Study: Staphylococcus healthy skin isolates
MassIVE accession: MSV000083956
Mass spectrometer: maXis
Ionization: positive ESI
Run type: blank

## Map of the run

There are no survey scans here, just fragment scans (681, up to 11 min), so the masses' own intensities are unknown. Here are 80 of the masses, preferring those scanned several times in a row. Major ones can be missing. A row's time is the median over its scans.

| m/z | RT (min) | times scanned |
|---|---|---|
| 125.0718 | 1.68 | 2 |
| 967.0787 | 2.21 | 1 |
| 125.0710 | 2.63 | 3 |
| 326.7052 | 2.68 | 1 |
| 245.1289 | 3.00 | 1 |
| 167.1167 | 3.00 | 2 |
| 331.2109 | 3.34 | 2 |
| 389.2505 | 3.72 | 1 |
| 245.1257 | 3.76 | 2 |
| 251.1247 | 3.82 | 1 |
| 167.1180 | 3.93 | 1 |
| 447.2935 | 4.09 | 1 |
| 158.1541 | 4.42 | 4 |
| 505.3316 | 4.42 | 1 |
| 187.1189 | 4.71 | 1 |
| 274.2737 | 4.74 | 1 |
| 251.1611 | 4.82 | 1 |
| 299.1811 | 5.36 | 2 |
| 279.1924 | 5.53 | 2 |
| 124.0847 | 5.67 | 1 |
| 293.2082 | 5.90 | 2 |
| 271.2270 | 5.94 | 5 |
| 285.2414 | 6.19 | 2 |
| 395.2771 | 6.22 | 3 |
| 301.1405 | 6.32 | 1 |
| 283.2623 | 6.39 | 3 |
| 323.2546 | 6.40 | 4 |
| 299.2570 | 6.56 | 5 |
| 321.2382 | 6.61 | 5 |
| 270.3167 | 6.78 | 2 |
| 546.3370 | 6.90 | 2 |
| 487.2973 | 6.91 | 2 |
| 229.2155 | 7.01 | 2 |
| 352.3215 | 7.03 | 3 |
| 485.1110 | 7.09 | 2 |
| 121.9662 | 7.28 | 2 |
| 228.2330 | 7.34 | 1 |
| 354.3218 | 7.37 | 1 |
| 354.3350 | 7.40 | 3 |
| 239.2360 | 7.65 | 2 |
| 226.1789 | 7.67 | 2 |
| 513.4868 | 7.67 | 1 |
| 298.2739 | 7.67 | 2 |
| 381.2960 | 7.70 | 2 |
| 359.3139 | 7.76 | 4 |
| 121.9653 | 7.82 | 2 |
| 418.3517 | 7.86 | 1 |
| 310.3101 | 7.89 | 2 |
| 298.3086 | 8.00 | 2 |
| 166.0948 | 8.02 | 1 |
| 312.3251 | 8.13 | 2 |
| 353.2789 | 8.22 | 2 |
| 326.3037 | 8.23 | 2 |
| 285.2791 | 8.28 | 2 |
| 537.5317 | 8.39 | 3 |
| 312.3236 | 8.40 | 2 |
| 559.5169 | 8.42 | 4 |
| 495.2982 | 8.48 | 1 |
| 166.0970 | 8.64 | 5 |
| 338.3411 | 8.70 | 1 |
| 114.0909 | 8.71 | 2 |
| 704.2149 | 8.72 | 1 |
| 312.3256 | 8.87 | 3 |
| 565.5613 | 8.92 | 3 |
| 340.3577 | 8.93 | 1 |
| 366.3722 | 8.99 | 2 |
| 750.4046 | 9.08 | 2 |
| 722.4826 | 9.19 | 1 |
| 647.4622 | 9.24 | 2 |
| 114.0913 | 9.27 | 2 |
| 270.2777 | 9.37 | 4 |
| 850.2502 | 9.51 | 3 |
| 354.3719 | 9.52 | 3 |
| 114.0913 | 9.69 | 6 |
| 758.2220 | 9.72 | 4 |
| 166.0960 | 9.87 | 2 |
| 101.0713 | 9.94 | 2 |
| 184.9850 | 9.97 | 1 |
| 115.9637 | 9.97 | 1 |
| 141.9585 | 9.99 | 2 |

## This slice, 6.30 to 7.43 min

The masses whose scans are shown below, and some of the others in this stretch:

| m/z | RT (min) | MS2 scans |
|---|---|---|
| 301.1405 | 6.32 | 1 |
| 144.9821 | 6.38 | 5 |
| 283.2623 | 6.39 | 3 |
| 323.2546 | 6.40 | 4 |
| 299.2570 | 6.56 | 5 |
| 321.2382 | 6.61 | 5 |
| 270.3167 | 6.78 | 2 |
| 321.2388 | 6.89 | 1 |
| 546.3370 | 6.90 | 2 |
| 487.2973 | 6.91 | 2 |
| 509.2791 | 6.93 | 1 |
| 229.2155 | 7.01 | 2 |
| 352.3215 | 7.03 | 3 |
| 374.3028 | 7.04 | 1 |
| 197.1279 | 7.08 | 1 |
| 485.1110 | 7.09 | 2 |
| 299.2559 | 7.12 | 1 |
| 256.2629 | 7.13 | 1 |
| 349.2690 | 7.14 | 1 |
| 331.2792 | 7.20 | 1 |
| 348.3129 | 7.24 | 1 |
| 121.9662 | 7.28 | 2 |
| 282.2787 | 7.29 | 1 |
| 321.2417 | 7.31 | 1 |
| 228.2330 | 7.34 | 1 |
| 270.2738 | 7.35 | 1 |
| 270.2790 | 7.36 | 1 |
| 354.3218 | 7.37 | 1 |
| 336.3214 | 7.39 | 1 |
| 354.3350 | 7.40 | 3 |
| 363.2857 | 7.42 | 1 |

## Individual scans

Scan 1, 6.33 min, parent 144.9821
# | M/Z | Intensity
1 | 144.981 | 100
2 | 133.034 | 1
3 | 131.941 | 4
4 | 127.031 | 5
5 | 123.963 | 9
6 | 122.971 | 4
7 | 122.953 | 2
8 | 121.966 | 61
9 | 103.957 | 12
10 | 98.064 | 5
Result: Likely inorganic or metal-containing ion.

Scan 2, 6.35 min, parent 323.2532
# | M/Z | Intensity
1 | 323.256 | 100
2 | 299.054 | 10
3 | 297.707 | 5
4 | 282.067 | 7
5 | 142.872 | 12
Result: Ion formula probably C20H35O3+. A better scan would help confirm this.

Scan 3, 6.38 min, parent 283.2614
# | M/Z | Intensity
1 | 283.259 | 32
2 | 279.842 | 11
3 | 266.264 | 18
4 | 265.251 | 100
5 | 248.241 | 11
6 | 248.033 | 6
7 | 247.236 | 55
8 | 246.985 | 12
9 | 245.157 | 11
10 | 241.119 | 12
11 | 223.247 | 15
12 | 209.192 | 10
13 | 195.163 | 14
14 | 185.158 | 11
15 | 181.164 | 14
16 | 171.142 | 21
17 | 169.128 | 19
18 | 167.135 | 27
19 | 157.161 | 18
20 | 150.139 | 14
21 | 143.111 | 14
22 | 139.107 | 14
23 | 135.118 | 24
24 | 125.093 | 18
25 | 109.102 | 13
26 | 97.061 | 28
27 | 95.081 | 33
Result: Likely formula C18H34O2 ([M+H]+, ion C18H35O2+). Some main peaks are unassigned, so the spectrum may be mixed.

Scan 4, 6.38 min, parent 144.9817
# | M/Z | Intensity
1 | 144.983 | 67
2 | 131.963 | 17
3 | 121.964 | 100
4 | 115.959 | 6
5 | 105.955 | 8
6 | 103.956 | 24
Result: Ion formula probably C5H2N2NaS+. A better scan would help confirm this. Some main peaks are unassigned, so the spectrum may be mixed.

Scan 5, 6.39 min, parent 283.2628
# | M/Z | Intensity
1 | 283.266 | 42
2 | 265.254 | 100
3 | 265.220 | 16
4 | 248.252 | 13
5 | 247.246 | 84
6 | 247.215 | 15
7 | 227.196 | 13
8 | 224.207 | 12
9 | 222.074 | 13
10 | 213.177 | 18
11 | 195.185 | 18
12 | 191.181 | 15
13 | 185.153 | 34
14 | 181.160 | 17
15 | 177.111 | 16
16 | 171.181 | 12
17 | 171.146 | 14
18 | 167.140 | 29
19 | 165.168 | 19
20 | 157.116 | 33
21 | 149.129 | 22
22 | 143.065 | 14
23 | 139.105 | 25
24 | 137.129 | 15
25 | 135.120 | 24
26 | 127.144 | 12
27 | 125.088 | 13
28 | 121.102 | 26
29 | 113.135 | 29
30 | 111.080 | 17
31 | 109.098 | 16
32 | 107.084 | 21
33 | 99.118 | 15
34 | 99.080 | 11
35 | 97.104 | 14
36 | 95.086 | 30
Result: Composition C18H35O2+; not identified further. Some main peaks are unassigned, so the spectrum may be mixed.

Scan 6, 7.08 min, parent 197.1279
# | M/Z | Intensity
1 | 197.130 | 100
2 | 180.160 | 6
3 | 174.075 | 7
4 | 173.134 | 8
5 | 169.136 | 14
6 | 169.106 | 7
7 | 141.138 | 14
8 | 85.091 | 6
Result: Ion formula probably C10H17N2O2+.

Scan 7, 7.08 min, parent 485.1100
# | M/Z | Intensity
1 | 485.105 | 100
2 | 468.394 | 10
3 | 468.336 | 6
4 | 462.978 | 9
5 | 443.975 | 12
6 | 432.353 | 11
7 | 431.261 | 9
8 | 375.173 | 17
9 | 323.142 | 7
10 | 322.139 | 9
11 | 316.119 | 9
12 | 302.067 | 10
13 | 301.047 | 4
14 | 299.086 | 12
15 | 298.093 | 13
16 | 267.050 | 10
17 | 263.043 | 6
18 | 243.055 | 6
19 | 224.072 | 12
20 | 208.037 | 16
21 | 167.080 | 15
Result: Ion formula probably C23H21F3N2NaO3S+. Another ion of the same compound would help confirm this.

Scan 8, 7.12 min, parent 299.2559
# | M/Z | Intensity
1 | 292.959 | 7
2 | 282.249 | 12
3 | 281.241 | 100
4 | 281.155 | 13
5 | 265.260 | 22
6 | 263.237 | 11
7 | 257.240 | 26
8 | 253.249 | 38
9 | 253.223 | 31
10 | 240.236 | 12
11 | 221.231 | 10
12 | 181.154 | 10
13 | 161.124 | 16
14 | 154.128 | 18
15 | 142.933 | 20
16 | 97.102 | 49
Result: Ion formula probably C18H35O3+. A better scan would help confirm this.

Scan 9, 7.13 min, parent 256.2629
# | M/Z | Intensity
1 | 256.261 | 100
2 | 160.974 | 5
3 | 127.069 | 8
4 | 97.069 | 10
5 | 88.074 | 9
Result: Ion formula probably C16H34NO+.

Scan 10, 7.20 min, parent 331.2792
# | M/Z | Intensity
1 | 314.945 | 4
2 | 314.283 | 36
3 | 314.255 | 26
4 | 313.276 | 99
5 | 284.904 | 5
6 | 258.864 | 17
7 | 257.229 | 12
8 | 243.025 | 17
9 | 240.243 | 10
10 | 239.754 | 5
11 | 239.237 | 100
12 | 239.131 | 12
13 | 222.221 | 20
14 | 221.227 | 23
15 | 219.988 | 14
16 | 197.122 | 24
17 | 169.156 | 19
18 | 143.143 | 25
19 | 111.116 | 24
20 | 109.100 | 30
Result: A weak lead: MG 16:0, C19H38O4, [M+H]+. A better scan would help confirm this.
Peaks:
  109.100: C8H13+
  111.116: C8H15+
  143.143: C9H19O+
  221.227: C16H29+
  239.237: C16H31O+ (C3H8O3 lost)
  313.276: C19H37O3+ (H2O lost)

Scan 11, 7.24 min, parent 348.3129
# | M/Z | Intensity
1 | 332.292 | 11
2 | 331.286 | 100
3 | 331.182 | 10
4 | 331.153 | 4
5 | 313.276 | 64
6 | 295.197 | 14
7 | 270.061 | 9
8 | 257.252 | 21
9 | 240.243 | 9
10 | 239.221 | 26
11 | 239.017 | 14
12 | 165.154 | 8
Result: A weak lead: MG 16:0, C19H38O4, [M+NH4]+. A better scan would help confirm this.
Peaks:
  313.276: C19H37O3+ (H2O + NH3 lost)
  331.286: C19H39O4+ (NH3 lost)

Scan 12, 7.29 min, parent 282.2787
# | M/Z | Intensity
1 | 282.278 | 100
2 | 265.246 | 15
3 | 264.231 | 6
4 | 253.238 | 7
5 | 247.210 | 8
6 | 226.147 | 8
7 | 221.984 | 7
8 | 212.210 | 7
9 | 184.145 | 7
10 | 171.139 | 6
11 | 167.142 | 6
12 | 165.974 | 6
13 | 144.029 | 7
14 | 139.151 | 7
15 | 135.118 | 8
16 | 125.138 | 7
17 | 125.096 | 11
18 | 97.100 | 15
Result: Ion formula probably C18H36NO+.

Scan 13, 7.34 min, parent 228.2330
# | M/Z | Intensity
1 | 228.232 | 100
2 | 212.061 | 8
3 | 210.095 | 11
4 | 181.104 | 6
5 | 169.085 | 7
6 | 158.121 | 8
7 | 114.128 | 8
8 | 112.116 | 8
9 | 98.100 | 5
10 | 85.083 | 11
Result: Ion formula probably C14H30NO+. A better scan would help confirm this.

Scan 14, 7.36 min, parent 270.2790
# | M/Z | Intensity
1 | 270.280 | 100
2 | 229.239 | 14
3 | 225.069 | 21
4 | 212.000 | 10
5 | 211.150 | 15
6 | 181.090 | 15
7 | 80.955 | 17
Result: Ion formula probably C17H36NO+. A better scan would help confirm this.

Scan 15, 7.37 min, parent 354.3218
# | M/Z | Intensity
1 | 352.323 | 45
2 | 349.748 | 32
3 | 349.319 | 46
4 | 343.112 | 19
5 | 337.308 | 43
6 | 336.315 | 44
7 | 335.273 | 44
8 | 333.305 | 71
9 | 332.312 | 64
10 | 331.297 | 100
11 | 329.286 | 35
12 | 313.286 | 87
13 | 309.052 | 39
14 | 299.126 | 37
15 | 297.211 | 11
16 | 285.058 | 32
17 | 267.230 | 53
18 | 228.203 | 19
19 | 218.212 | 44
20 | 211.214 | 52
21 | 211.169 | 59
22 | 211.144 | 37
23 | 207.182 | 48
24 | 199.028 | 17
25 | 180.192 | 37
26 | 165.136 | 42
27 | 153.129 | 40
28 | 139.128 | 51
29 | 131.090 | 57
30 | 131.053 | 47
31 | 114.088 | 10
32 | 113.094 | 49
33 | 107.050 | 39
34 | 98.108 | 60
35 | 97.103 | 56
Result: Losses from the precursor: H2O to 336.315. Low-mass fragments fit 153.129 C10H17O+, 97.103 C7H13+.

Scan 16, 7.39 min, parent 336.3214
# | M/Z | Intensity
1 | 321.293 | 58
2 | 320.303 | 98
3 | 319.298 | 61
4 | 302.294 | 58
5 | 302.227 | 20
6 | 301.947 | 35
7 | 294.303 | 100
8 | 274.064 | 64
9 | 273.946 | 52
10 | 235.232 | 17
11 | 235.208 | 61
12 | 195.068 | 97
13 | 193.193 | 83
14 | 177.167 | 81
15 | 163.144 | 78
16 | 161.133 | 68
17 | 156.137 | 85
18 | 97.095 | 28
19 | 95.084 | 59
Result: Ion formula probably C22H42NO+. Another ion of the same compound would help confirm this.

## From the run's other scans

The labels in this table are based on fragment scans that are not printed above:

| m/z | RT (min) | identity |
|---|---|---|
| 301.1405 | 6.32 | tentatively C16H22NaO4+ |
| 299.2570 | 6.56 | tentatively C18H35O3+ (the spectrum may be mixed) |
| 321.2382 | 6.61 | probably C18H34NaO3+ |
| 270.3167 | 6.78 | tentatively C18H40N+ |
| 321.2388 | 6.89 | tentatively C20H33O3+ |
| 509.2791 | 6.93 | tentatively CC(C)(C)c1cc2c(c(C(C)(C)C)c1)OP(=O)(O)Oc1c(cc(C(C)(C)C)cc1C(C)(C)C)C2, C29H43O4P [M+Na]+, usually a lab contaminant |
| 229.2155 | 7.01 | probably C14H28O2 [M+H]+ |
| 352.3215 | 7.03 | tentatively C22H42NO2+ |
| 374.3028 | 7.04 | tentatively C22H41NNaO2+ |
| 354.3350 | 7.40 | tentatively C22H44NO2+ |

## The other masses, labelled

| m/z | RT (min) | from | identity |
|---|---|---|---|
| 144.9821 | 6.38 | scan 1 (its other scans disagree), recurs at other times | probably an inorganic or metal-containing ion (perhaps background, or a peak's tail) |
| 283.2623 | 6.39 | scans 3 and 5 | probably C18H34O2 [M+H]+ (the spectrum may be mixed) |
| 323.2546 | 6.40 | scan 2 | tentatively C20H35O3+ |
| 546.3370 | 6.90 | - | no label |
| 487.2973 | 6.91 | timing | probably [M+H]+ of the molecule that gives 509.2791 (C29H43O4P), usually a lab contaminant |
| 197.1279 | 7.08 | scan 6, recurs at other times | tentatively C10H17N2O2+ (perhaps background, or a peak's tail) |
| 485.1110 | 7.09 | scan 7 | tentatively C23H21F3N2NaO3S+ |
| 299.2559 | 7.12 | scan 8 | tentatively C18H35O3+ |
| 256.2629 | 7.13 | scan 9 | tentatively C16H34NO+ |
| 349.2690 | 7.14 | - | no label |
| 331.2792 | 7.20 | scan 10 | tentatively MG 16:0, C19H38O4 [M+H]+ |
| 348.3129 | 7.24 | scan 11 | tentatively MG 16:0, C19H38O4 [M+NH4]+ |
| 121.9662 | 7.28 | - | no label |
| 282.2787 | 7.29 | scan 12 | tentatively C18H36NO+ |
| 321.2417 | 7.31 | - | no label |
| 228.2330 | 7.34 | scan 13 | tentatively C14H30NO+ |
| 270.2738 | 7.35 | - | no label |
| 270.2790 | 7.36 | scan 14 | tentatively C17H36NO+ |
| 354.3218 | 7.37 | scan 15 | no label |
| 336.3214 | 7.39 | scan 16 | tentatively C22H42NO+ |
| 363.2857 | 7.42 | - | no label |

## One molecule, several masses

- At 6.93 min, 2 masses probably come from one molecule, tentatively CC(C)(C)c1cc2c(c(C(C)(C)C)c1)OP(=O)(O)Oc1c(cc(C(C)(C)C)cc1C(C)(C)C)C2 (C29H43O4P), usually a lab contaminant: 509.2791 [M+Na]+ and 487.2973 [M+H]+.